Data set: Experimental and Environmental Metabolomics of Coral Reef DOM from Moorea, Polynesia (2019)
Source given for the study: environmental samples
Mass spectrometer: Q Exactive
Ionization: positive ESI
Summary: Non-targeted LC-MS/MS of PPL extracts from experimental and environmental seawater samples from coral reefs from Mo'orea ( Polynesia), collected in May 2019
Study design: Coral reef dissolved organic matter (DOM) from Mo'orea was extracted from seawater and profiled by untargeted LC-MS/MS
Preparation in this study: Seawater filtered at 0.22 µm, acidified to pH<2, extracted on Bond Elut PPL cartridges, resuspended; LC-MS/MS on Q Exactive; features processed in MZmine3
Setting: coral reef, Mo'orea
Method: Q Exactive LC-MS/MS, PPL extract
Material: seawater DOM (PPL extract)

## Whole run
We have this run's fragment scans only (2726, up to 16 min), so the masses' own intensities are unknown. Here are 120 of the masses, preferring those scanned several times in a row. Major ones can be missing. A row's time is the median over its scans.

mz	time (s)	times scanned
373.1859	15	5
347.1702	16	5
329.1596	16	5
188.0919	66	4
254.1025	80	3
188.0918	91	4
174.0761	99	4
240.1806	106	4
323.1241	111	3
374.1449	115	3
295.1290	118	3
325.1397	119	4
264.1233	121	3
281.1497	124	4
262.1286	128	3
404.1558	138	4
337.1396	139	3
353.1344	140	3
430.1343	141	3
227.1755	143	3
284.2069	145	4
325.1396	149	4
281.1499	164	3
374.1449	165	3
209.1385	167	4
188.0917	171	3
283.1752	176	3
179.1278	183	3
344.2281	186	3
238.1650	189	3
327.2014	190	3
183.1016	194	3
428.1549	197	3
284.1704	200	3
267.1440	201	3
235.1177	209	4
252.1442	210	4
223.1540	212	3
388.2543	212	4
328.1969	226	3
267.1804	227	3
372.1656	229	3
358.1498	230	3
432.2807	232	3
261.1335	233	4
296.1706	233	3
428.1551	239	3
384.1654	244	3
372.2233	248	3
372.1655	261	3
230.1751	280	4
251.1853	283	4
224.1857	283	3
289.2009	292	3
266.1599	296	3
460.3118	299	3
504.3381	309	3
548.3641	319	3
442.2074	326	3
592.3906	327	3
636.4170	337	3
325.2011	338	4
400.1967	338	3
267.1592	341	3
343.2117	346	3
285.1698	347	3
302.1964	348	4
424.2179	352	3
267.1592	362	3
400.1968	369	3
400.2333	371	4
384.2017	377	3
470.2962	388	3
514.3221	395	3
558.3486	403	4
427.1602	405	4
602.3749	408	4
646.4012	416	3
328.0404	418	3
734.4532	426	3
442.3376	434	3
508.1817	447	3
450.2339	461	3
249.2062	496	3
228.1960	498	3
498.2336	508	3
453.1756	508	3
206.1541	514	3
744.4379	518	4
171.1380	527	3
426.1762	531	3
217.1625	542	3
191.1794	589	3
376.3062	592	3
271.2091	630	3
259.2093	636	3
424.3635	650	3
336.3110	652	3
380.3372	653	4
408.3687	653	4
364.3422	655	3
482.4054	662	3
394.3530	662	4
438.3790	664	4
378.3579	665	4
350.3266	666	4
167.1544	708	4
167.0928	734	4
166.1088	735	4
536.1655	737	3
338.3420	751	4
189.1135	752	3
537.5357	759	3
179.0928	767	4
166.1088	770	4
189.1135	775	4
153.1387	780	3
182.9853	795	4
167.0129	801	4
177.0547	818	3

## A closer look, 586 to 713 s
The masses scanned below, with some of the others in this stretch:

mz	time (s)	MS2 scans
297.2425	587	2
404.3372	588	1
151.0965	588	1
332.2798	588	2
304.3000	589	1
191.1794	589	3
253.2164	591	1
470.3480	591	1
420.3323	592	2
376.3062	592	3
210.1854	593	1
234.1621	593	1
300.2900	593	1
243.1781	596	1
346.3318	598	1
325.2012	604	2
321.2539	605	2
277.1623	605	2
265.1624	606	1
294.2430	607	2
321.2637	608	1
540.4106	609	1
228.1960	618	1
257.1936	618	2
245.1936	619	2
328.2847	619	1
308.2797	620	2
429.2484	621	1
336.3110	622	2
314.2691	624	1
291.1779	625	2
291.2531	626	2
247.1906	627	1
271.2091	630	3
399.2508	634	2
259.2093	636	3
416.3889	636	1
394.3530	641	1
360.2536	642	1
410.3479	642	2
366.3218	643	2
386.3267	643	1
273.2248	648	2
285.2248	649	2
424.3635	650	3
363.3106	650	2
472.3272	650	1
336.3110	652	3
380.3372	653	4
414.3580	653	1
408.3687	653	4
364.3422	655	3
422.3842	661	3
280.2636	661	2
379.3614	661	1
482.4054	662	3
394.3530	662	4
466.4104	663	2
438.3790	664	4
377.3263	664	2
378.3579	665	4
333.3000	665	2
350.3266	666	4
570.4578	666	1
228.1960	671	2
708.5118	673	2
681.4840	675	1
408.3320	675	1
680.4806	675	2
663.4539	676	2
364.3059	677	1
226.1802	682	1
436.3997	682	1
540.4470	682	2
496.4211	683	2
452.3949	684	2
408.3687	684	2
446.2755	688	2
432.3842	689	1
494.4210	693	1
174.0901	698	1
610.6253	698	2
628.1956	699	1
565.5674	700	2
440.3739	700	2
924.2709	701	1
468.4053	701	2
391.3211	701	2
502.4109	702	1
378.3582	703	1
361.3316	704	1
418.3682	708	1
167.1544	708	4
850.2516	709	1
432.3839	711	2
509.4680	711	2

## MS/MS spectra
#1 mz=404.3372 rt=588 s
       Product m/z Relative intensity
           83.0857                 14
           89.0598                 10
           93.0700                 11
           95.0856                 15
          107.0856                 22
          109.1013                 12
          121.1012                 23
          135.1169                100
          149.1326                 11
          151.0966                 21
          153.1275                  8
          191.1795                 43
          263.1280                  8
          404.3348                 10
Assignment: Ranked ion formulas (unconfirmed): C22H46NO5+, score 0.77. The first would be C22H42O5 as [M+NH4]+. Under C22H46NO5+: fragments: 191.1795 C14H23+, 153.1275 C10H17O+, 151.0966 C6H15O4+, 149.1326 C11H17+, 135.1169 C10H15+, 121.1012 C9H13+, 109.1013 C8H13+, 107.0856 C8H11+, 95.0856 C7H11+, 93.0700 C7H9+, 83.0857 C6H11+. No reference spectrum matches. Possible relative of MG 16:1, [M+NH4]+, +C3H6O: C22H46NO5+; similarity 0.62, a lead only.

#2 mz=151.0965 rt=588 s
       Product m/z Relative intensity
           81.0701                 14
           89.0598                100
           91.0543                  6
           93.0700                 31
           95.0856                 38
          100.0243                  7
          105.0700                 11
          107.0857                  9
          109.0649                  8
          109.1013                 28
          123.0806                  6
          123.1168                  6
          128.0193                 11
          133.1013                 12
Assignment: Tentatively Triethylene glycol, OCCOCCOCCO (C6H14O4, [M+H]+).

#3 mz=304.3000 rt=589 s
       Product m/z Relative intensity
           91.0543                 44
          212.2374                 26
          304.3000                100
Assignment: Benzododecinium, CCCCCCCCCCCC[N+](C)(C)Cc1ccccc1 or a close isomer (C21H38N, [M]+). Class: Benzene and substituted derivatives.
Annotated peaks: 304.3000 precursor | 212.2374 C14H30N+ (loss of C7H8) | 91.0543 C7H7+

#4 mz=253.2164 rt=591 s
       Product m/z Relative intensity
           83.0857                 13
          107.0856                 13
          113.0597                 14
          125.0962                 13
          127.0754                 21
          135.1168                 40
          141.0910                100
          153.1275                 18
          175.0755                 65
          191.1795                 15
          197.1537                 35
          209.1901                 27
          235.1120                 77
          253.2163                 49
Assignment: Ion formula probably C16H29O2+.
Annotated peaks: 253.2163 precursor | 209.1901 C14H25O+ (loss of C2H4O) | 197.1537 C12H21O2+ (loss of C4H8) | 191.1795 C14H23+ (loss of C2H6O2) | 153.1275 C10H17O+ | 141.0910 C8H13O2+ | 135.1168 C10H15+ | 127.0754 C7H11O2+ | 125.0962 C8H13O+ | 113.0597 C6H9O2+ | 107.0856 C8H11+ | 83.0857 C6H11+

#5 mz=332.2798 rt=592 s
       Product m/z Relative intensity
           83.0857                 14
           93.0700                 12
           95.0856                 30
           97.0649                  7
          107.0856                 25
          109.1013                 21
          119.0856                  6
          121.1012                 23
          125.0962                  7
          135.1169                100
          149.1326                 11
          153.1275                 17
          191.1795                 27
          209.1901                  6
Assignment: C18H38NO4+; most likely C18H34O4 as [M+NH4]+. No structure assigned.
Ranked candidates for C18H34O4 [M+NH4]+: CC(C)CC(C)(C#CC(C)(CC(C)C)OCCO)OCCO (29%) | none of these (71%)
Annotated peaks: 153.1275 C10H17O+ | 149.1326 C11H17+ | 135.1169 C10H15+ | 125.0962 C8H13O+ | 121.1012 C9H13+ | 119.0856 C9H11+ | 109.1013 C8H13+ | 107.0856 C8H11+ | 97.0649 C6H9O+ | 95.0856 C7H11+ | 93.0700 C7H9+ | 83.0857 C6H11+

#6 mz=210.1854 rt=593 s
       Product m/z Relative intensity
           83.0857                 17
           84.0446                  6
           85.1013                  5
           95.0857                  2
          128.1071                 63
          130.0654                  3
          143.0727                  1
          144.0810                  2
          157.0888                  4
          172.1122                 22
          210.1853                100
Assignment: C13H24NO+; most likely C13H23NO as [M+H]+. No structure assigned.
Annotated peaks: 210.1853 precursor | 128.1071 C7H14NO+ (loss of C6H10) | 85.1013 C6H13+ | 84.0446 C4H6NO+ | 83.0857 C6H11+

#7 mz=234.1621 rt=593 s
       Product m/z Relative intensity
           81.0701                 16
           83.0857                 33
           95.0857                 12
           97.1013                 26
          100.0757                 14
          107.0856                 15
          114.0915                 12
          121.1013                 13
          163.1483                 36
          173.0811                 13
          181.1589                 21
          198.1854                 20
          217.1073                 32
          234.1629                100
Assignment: Ion formula probably C12H25ClNO+.
Annotated peaks: 234.1629 precursor | 198.1854 C12H24NO+ (loss of HCl) | 121.1013 C9H13+ | 114.0915 C6H12NO+ | 107.0856 C8H11+ | 100.0757 C5H10NO+ | 97.1013 C7H13+ | 95.0857 C7H11+ | 83.0857 C6H11+ | 81.0701 C6H9+

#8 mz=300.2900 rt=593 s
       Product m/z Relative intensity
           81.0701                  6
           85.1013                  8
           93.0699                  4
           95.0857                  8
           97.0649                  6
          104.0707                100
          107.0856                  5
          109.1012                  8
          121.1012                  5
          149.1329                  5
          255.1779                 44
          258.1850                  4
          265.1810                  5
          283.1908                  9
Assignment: By mass alone: 104.0707 C4H10NO2+, 97.0649 C6H9O+, 95.0857 C7H11+, 85.1013 C6H13+, 81.0701 C6H9+. No confident formula. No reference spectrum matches.

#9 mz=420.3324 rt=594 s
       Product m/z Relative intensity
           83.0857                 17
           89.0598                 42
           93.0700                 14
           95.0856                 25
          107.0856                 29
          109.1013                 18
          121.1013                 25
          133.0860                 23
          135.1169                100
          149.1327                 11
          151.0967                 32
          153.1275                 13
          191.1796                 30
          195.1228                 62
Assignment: C22H46NO6+; most likely C22H42O6 as [M+NH4]+. No structure assigned.
Annotated peaks: 195.1228 C8H19O5+ | 191.1796 C14H23+ | 153.1275 C10H17O+ | 151.0967 C6H15O4+ | 149.1327 C11H17+ | 135.1169 C10H15+ | 121.1013 C9H13+ | 109.1013 C8H13+ | 107.0856 C8H11+ | 95.0856 C7H11+ | 93.0700 C7H9+ | 83.0857 C6H11+

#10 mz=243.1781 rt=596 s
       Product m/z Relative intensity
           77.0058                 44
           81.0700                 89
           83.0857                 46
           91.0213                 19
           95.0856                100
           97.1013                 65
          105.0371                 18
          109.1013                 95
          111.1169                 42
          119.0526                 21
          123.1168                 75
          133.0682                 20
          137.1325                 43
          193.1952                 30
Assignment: Ranked ion formulas (unconfirmed): C14H27OS+, score 0.89. Under C14H27OS+: assigned product ions: 193.1952 C14H25+, 137.1325 C10H17+, 133.0682 C6H13OS+, 123.1168 C9H15+, 119.0526 C5H11OS+, 111.1169 C8H15+, 109.1013 C8H13+, 105.0371 C4H9OS+, 97.1013 C7H13+, 95.0856 C7H11+, 91.0213 C3H7OS+, 83.0857 C6H11+, 81.0700 C6H9+, 77.0058 C2H5OS+. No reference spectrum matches.

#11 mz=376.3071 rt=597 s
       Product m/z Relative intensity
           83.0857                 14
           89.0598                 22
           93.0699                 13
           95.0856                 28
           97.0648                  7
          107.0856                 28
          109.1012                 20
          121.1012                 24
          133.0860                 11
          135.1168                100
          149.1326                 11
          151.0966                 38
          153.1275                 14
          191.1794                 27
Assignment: By mass alone: 153.1275 C10H17O+, 151.0966 C6H15O4+, 149.1326 C11H17+, 135.1168 C10H15+, 133.0860 C6H13O3+, 121.1012 C9H13+, 109.1012 C8H13+, 107.0856 C8H11+, 97.0648 C6H9O+, 95.0856 C7H11+, 93.0699 C7H9+, 89.0598 C4H9O2+, 83.0857 C6H11+. Ranked ion formulas (unconfirmed): C20H42NO5+, score 0.31. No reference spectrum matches.

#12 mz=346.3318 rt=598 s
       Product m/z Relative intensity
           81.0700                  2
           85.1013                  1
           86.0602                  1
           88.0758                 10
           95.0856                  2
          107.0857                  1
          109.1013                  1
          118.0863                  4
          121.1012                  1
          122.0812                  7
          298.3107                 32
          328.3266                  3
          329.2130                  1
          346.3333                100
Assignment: The ion is C20H44NO3+. Class: Organonitrogen compounds.
Ranked candidates for C20H44NO3 [M]+: CCCCCCCCCCCCCCCC[N+](O)(CCO)CCO (in silico) (18%) | none of these (82%)
Annotated peaks: 346.3333 precursor | 298.3107 C19H40NO+ (loss of CH4O2) | 122.0812 C4H12NO3+ | 118.0863 C5H12NO2+ | 107.0857 C8H11+ | 95.0856 C7H11+ | 88.0758 C4H10NO+ | 81.0700 C6H9+

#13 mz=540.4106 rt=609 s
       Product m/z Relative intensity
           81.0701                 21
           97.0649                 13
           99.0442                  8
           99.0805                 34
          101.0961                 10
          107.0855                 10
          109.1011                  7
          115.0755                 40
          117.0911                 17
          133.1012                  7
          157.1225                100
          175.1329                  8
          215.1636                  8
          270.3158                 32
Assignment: The ion is C27H58NO9+.
Annotated peaks: 270.3158 C18H40N+ | 215.1636 C12H23O3+ | 175.1329 C9H19O3+ | 157.1225 C9H17O2+ | 133.1012 C10H13+ | 117.0911 C6H13O2+ | 115.0755 C6H11O2+ | 109.1011 C8H13+ | 107.0855 C8H11+ | 101.0961 C6H13O+ | 99.0805 C6H11O+ | 99.0442 C5H7O2+ | 97.0649 C6H9O+ | 81.0701 C6H9+

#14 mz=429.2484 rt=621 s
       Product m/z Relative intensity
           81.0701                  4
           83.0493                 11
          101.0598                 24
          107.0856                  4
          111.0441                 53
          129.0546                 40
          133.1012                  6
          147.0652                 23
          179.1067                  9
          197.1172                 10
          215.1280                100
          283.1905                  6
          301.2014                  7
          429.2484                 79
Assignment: The ion is C22H37O8+.
Annotated peaks: 429.2484 precursor | 301.2014 C16H29O5+ | 283.1905 C16H27O4+ | 215.1280 C11H19O4+ | 197.1172 C11H17O3+ | 179.1067 C11H15O2+ | 147.0652 C6H11O4+ | 133.1012 C10H13+ | 129.0546 C6H9O3+ | 111.0441 C6H7O2+ | 107.0856 C8H11+ | 101.0598 C5H9O2+ | 83.0493 C5H7O+ | 81.0701 C6H9+

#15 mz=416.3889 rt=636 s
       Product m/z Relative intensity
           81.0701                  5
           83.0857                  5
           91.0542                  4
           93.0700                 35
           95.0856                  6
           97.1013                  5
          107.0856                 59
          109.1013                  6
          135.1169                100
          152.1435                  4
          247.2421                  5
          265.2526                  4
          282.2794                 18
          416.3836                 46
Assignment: The ion is C28H50NO+.
Annotated peaks: 282.2794 C18H36NO+ | 265.2526 C18H33O+ | 247.2421 C18H31+ | 152.1435 C10H18N+ | 135.1169 C10H15+ | 109.1013 C8H13+ | 107.0856 C8H11+ | 97.1013 C7H13+ | 95.0856 C7H11+ | 93.0700 C7H9+ | 91.0542 C7H7+ | 83.0857 C6H11+ | 81.0701 C6H9+

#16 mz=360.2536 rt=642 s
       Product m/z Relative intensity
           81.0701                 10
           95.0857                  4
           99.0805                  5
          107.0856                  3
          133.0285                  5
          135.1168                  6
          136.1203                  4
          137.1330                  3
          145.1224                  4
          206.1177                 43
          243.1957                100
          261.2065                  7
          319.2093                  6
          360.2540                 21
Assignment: The ion is C22H34NO3+.
Annotated peaks: 360.2540 precursor | 243.1957 C14H27O3+ | 206.1177 C12H16NO2+ | 135.1168 C10H15+ | 133.0285 C8H5O2+ | 99.0805 C6H11O+ | 95.0857 C7H11+ | 81.0701 C6H9+

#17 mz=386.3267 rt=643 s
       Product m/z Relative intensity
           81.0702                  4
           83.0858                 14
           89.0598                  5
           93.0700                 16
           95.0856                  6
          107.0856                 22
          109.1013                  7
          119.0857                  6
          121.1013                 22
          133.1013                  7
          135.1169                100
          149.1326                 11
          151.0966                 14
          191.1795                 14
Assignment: Ion formula probably C22H44NO4+.
Annotated peaks: 191.1795 C14H23+ | 151.0966 C6H15O4+ | 149.1326 C11H17+ | 135.1169 C10H15+ | 133.1013 C10H13+ | 121.1013 C9H13+ | 119.0857 C9H11+ | 109.1013 C8H13+ | 107.0856 C8H11+ | 95.0856 C7H11+ | 93.0700 C7H9+ | 83.0858 C6H11+

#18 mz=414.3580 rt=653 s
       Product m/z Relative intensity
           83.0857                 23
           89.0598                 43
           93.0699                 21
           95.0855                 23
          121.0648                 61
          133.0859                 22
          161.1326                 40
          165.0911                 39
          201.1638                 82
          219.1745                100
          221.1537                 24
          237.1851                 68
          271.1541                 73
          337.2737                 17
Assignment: Ion formula probably C24H48NO4+. This ion alone may not settle the call.
Annotated peaks: 337.2737 C21H37O3+ | 221.1537 C14H21O2+ | 219.1745 C15H23O+ | 201.1638 C15H21+ | 165.0911 C10H13O2+ | 161.1326 C12H17+ | 121.0648 C8H9O+ | 95.0855 C7H11+ | 93.0699 C7H9+ | 83.0857 C6H11+

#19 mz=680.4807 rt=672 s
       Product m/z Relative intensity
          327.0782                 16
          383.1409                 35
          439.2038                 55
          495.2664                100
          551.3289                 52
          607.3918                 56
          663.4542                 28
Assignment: Likely Tris(2,4-di-tert-butylphenyl)phosphate, CC(C)(C)c1ccc(OP(=O)(Oc2ccc(C(C)(C)C)cc2C(C)(C)C)Oc2ccc(C(C)(C)C)cc2C(C)(C)C)c(C(C)(C)C)c1 (C42H63O4P, [M+NH4]+). Class: Organic phosphoric acids and derivatives.
Ranked candidates for C42H63O4P [M+NH4]+: Tris(2,4-di-tert-butylphenyl)phosphate, CC(C)(C)c1ccc(OP(=O)(Oc2ccc(C(C)(C)C)cc2C(C)(C)C)Oc2ccc(C(C)(C)C)cc2C(C)(C)C)c(C(C)(C)C)c1 (84%) | none of these (16%)
Annotated peaks: 663.4542 C42H64O4P+ (loss of NH3) | 607.3918 C38H56O4P+ (loss of C4H11N) | 551.3289 C34H48O4P+ | 495.2664 C30H40O4P+ | 439.2038 C26H32O4P+ | 383.1409 C22H24O4P+ | 327.0782 C18H16O4P+

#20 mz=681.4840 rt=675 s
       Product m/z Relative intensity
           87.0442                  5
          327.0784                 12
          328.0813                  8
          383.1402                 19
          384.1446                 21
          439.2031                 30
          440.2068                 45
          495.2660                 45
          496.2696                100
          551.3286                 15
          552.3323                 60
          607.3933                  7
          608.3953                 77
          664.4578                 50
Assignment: Ion formula probably C42H67NO4P+. What was isolated is the M+1 isotope of that ion.

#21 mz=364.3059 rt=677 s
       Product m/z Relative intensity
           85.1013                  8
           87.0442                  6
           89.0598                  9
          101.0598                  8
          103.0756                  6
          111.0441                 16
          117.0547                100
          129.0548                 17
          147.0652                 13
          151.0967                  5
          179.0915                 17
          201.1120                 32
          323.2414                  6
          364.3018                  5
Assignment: C19H42NO5+; most likely C19H38O5 as [M+NH4]+. No structure assigned.
Ranked candidates for C19H38O5 [M+NH4]+: methyl 2-[2-(2-dodecoxyethoxy)ethoxy]acetate, CCCCCCCCCCCCOCCOCCOCC(=O)OC (29%) | dodecyl 2-[2-(2-methoxyethoxy)ethoxy]acetate, CCCCCCCCCCCCOC(=O)COCCOCCOC (9%) | none of these (62%)
Annotated peaks: 364.3018 precursor | 179.0915 C7H15O5+ | 151.0967 C6H15O4+ | 147.0652 C6H11O4+ | 129.0548 C6H9O3+ | 117.0547 C5H9O3+ | 111.0441 C6H7O2+ | 103.0756 C5H11O2+ | 101.0598 C5H9O2+ | 87.0442 C4H7O2+ | 85.1013 C6H13+

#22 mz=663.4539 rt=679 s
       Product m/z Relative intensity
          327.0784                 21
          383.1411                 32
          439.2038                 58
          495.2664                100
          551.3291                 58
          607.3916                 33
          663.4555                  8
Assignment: Comes out with scan 19, and together they fit one molecule, C42H63O4P, as [M+NH4]+ there and [M+H]+ here. Level 2: Tris(2,4-di-tert-butylphenyl)phosphate | C42H63O4P | [M+H]+ | CC(C)(C)c1ccc(OP(=O)(Oc2ccc(C(C)(C)C)cc2C(C)(C)C)Oc2ccc(C(C)(C)C)cc2C(C)(C)C)c(C(C)(C)C)c1.
Annotated peaks: 663.4555 precursor | 607.3916 C38H56O4P+ (loss of C4H8) | 551.3291 C34H48O4P+ | 495.2664 C30H40O4P+ | 439.2038 C26H32O4P+ | 383.1411 C22H24O4P+

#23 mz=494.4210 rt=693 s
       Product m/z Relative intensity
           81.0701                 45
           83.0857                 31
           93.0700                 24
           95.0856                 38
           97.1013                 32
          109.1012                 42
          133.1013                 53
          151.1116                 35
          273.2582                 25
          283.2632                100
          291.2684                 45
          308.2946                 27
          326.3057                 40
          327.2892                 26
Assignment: Ion formula probably C30H56NO4+.
Annotated peaks: 327.2892 C20H39O3+ | 326.3057 C20H40NO2+ | 308.2946 C20H38NO+ | 291.2684 C20H35O+ | 283.2632 C18H35O2+ | 273.2582 C20H33+ | 151.1116 C10H15O+ | 133.1013 C10H13+ | 109.1012 C8H13+ | 97.1013 C7H13+ | 95.0856 C7H11+ | 93.0700 C7H9+ | 83.0857 C6H11+ | 81.0701 C6H9+

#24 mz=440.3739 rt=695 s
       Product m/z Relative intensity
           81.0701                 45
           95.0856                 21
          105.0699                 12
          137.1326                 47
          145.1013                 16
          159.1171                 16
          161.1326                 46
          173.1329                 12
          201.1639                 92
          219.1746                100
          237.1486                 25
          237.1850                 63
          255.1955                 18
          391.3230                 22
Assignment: C26H50NO4+; most likely C26H46O4 as [M+NH4]+. No structure assigned.
Annotated peaks: 255.1955 C15H27O3+ | 237.1850 C15H25O2+ | 237.1486 C14H21O3+ | 219.1746 C15H23O+ | 201.1639 C15H21+ | 173.1329 C13H17+ | 161.1326 C12H17+ | 159.1171 C12H15+ | 145.1013 C11H13+ | 137.1326 C10H17+ | 105.0699 C8H9+ | 95.0856 C7H11+ | 81.0701 C6H9+

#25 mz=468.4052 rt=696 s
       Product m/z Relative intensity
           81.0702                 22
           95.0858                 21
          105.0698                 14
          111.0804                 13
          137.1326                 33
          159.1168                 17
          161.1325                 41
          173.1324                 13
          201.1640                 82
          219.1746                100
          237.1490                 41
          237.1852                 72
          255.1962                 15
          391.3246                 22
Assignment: Ion formula probably C28H54NO4+.
Annotated peaks: 255.1962 C15H27O3+ | 237.1852 C15H25O2+ | 237.1490 C14H21O3+ | 219.1746 C15H23O+ | 201.1640 C15H21+ | 173.1324 C13H17+ | 161.1325 C12H17+ | 159.1168 C12H15+ | 137.1326 C10H17+ | 111.0804 C7H11O+ | 105.0698 C8H9+ | 95.0858 C7H11+ | 81.0702 C6H9+

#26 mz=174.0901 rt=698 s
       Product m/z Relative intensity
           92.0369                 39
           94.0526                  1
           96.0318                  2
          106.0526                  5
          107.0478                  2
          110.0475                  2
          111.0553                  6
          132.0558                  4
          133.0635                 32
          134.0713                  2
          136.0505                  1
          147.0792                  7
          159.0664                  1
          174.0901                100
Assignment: Losses from the precursor: HCN to 147.0792. By mass alone: 134.0713 C7H8N3+, 132.0558 C7H6N3+. No confident formula. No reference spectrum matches.

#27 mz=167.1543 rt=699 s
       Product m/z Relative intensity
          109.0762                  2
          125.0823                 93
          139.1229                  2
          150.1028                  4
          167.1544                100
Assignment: Ion formula probably C10H19N2+. The call may need more than this one scan.

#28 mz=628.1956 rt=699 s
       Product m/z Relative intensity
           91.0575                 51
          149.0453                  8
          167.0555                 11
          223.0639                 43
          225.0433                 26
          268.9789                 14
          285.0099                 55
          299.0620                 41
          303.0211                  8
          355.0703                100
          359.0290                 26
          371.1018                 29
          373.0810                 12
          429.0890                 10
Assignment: Reads as siloxane background ion.

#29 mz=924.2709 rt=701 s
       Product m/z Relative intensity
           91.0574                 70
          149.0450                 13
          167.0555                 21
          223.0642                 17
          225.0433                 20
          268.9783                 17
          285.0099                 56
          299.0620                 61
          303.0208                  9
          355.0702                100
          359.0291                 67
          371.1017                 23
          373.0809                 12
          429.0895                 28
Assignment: Reads as siloxane background ion.

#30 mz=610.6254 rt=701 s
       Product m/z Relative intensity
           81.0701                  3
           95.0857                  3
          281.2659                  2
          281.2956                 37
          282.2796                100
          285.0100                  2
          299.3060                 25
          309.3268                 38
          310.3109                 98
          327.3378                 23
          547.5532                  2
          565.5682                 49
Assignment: Ion formula probably C38H80N3O2+. This ion alone may not settle the call.
Annotated peaks: 565.5682 C36H73N2O2+ (loss of C2H7N) | 327.3378 C20H43N2O+ | 310.3109 C20H40NO+ | 309.3268 C20H41N2+ | 299.3060 C18H39N2O+ | 282.2796 C18H36NO+ | 281.2956 C18H37N2+

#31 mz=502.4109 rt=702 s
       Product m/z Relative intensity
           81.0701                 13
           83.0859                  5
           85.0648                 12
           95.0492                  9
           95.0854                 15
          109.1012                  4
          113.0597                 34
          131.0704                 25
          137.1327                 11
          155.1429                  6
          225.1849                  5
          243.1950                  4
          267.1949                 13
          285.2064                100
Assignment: C28H56NO6+; most likely C28H52O6 as [M+NH4]+. No structure assigned.
Annotated peaks: 285.2064 C16H29O4+ | 267.1949 C16H27O3+ | 243.1950 C14H27O3+ | 225.1849 C14H25O2+ | 155.1429 C10H19O+ | 137.1327 C10H17+ | 131.0704 C6H11O3+ | 113.0597 C6H9O2+ | 109.1012 C8H13+ | 95.0854 C7H11+ | 95.0492 C6H7O+ | 85.0648 C5H9O+ | 83.0859 C6H11+ | 81.0701 C6H9+

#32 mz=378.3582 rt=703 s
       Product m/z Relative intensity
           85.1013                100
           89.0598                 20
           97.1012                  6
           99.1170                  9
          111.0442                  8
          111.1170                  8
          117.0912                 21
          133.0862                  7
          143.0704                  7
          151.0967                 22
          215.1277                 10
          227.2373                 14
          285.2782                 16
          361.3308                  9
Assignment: Tentatively 1-[1-(1-dodecoxypropan-2-yloxy)propan-2-yloxy]propan-2-ol, CCCCCCCCCCCCOCC(C)OCC(C)OCC(C)O or a related isomer (C21H44O4, [M+NH4]+). Class: Organooxygen compounds.
Annotated peaks: 361.3308 C21H45O4+ (loss of NH3) | 285.2782 C18H37O2+ | 151.0967 C6H15O4+ | 117.0912 C6H13O2+ | 111.1170 C8H15+ | 99.1170 C7H15+ | 97.1012 C7H13+ | 85.1013 C6H13+

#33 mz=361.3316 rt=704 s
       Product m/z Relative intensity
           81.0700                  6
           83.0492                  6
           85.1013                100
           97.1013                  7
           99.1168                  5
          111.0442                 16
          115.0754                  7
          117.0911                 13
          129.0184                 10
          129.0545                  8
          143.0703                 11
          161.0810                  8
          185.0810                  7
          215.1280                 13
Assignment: Comes out with scan 32, and together they fit one molecule, C21H44O4, as [M+NH4]+ there and [M+H]+ here. So this ion is probably C21H45O4+.
Ranked candidates for C21H44O4 [M+H]+: 2-[2-(2-pentadecoxyethoxy)ethoxy]ethanol, CCCCCCCCCCCCCCCOCCOCCOCCO (10%) | none of these (90%)
Annotated peaks: 117.0911 C6H13O2+ | 115.0754 C6H11O2+ | 99.1168 C7H15+ | 97.1013 C7H13+ | 85.1013 C6H13+ | 83.0492 C5H7O+ | 81.0700 C6H9+

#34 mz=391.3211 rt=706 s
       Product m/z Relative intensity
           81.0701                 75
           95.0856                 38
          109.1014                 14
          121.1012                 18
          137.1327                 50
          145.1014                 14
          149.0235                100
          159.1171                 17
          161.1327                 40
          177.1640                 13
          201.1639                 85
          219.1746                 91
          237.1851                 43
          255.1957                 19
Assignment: The ion is C25H43O3+.
Annotated peaks: 255.1957 C15H27O3+ | 237.1851 C15H25O2+ | 219.1746 C15H23O+ | 201.1639 C15H21+ | 177.1640 C13H21+ | 161.1327 C12H17+ | 159.1171 C12H15+ | 145.1014 C11H13+ | 137.1327 C10H17+ | 121.1012 C9H13+ | 109.1014 C8H13+ | 95.0856 C7H11+ | 81.0701 C6H9+

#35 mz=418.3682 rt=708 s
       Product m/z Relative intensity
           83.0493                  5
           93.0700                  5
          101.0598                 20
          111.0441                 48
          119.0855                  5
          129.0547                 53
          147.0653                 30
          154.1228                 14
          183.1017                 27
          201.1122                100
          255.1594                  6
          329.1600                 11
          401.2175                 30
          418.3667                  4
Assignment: The ion is C27H48NO2+. This ion alone may not settle the call. Some main peaks are unassigned, so the spectrum may be mixed.

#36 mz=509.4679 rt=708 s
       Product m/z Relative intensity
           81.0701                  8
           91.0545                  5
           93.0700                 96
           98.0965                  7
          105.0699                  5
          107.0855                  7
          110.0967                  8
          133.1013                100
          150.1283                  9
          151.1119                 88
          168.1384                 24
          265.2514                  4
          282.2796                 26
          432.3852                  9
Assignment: Ion formula probably C31H61N2O3+. This ion alone may not settle the call.
Annotated peaks: 432.3852 C28H50NO2+ | 282.2796 C18H36NO+ | 168.1384 C10H18NO+ | 151.1119 C10H15O+ | 150.1283 C10H16N+ | 133.1013 C10H13+ | 110.0967 C7H12N+ | 107.0855 C8H11+ | 105.0699 C8H9+ | 98.0965 C6H12N+ | 93.0700 C7H9+ | 91.0545 C7H7+ | 81.0701 C6H9+

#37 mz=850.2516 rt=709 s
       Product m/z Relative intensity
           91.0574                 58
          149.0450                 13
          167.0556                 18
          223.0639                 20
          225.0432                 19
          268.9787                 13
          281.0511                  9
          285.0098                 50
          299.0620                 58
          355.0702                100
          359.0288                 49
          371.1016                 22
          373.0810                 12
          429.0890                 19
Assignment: Reads as siloxane background ion.

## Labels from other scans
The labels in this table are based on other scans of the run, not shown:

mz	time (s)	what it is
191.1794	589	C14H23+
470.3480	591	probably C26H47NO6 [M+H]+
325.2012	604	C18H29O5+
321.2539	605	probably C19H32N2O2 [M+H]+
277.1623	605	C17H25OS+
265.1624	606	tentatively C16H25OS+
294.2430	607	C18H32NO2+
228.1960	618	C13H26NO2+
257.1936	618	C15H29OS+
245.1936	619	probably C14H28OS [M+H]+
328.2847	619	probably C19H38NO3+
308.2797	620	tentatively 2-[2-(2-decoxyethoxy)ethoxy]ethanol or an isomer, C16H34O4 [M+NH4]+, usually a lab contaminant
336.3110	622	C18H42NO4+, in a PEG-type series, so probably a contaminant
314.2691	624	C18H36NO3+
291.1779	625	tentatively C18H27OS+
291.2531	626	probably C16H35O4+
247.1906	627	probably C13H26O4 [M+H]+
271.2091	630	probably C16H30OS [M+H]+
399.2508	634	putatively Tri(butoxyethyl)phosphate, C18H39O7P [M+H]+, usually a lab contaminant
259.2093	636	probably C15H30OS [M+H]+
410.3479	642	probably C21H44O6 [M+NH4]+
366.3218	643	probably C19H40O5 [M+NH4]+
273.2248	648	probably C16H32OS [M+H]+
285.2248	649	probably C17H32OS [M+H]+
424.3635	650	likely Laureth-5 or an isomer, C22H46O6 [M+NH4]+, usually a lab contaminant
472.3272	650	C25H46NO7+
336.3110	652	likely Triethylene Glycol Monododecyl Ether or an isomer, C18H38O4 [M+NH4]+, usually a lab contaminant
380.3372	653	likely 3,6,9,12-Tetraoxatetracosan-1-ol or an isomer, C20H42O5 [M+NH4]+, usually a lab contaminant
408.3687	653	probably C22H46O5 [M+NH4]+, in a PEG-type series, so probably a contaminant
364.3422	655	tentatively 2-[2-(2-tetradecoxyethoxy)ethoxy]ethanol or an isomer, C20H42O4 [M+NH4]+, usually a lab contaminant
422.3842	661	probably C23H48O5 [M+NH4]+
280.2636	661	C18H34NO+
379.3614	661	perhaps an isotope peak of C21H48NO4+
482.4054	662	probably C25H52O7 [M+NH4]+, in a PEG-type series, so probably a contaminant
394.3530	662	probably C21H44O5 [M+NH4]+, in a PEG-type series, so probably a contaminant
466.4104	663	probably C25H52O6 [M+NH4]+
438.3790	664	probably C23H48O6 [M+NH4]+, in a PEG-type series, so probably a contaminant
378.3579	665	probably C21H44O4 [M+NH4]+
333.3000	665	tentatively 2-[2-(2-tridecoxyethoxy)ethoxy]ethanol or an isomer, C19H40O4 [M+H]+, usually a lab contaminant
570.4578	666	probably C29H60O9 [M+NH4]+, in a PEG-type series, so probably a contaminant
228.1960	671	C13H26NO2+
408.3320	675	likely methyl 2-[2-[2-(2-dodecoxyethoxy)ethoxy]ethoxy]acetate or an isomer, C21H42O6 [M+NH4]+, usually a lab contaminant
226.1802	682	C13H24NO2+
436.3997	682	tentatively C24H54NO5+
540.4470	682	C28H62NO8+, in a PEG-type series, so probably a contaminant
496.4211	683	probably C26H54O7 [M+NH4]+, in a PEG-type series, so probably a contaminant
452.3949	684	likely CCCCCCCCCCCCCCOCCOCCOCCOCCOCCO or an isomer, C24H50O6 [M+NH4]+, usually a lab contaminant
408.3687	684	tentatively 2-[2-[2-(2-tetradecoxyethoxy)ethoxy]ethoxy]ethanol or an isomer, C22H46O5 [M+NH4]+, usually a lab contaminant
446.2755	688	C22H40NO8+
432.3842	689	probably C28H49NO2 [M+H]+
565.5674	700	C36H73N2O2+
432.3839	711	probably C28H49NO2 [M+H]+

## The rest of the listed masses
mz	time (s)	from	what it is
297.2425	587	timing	probably [M+H-H2O]+ of the molecule that gives 332.2798 (C18H34O4)
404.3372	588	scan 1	not assigned
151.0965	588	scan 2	tentatively Triethylene glycol, C6H14O4 [M+H]+, usually a lab contaminant
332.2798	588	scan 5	probably C18H34O4 [M+NH4]+
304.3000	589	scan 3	Benzododecinium or an isomer, C21H38N [M]+, usually a lab contaminant
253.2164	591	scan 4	tentatively C16H29O2+
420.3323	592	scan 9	probably C22H42O6 [M+NH4]+
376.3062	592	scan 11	not assigned
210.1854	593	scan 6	probably C13H23NO [M+H]+
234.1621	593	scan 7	tentatively C12H25ClNO+
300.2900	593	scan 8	not assigned
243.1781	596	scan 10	not assigned
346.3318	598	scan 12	C20H44NO3+
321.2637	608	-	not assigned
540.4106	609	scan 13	C27H58NO9+
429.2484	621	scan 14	C22H37O8+
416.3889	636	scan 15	C28H50NO+
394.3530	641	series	likely a PEG-type polymer or detergent, one of a series 44.026 Da apart in neutral mass
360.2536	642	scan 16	C22H34NO3+
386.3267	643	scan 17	tentatively C22H44NO4+
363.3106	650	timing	probably [M+H]+ of the molecule that gives 380.3372 (likely 3,6,9,12-Tetraoxatetracosan-1-ol or an isomer), usually a lab contaminant
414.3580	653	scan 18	tentatively C24H48NO4+
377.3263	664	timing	probably [M+H]+ of the molecule that gives 394.3530 (C21H44O5), in a PEG-type series, so probably a contaminant
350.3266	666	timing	probably [M+NH4]+ of the molecule that gives 333.3000 (tentatively 2-[2-(2-tridecoxyethoxy)ethoxy]ethanol or an isomer), usually a lab contaminant
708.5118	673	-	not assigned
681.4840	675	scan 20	perhaps an isotope peak of C42H67NO4P+
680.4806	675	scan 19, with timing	probably [M+NH4]+ of the molecule that gives 663.4539 (putatively Tris(2,4-di-tert-butylphenyl)phosphate), usually a lab contaminant
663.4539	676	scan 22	putatively Tris(2,4-di-tert-butylphenyl)phosphate, C42H63O4P [M+H]+, usually a lab contaminant
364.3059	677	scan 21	probably C19H38O5 [M+NH4]+
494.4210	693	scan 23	tentatively C30H56NO4+
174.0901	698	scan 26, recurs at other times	not assigned (perhaps background, or a peak's tail)
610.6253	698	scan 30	tentatively C38H80N3O2+
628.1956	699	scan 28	probably a siloxane background ion
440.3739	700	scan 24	probably C26H46O4 [M+NH4]+
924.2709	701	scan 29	probably a siloxane background ion
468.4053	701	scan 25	tentatively C28H54NO4+
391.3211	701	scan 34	C25H43O3+
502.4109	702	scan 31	probably C28H52O6 [M+NH4]+
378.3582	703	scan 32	tentatively 1-[1-(1-dodecoxypropan-2-yloxy)propan-2-yloxy]propan-2-ol or an isomer, C21H44O4 [M+NH4]+, usually a lab contaminant
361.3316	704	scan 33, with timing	probably [M+H]+ of the molecule that gives 378.3582 (C21H44O4), usually a lab contaminant
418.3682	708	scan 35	probably C27H48NO2+ (the spectrum may be mixed)
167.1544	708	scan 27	tentatively C10H19N2+
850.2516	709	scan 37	probably a siloxane background ion
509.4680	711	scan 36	tentatively C31H61N2O3+

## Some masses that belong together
- At 588 s, 2 masses probably come from one molecule, C18H34O4: 332.2798 [M+NH4]+ and 297.2425 [M+H-H2O]+.
- At 653 s, 2 masses probably come from one molecule, likely 3,6,9,12-Tetraoxatetracosan-1-ol or an isomer (C20H42O5), usually a lab contaminant: 380.3372 [M+NH4]+ and 363.3106 [M+H]+.
- At 662 s, 2 masses probably come from one molecule, C21H44O5, in a PEG-type series, so probably a contaminant: 394.3530 [M+NH4]+ and 377.3263 [M+H]+.
- At 665 s, 2 masses probably come from one molecule, tentatively 2-[2-(2-tridecoxyethoxy)ethoxy]ethanol or an isomer (C19H40O4), usually a lab contaminant: 333.3000 [M+H]+ and 350.3266 [M+NH4]+.
- At 676 s, 2 masses probably come from one molecule, putatively Tris(2,4-di-tert-butylphenyl)phosphate (C42H63O4P), usually a lab contaminant: 663.4539 [M+H]+ and 680.4806 [M+NH4]+.
- At 703 s, 2 masses probably come from one molecule, tentatively 1-[1-(1-dodecoxypropan-2-yloxy)propan-2-yloxy]propan-2-ol or an isomer (C21H44O4), usually a lab contaminant: 378.3582 [M+NH4]+ and 361.3316 [M+H]+.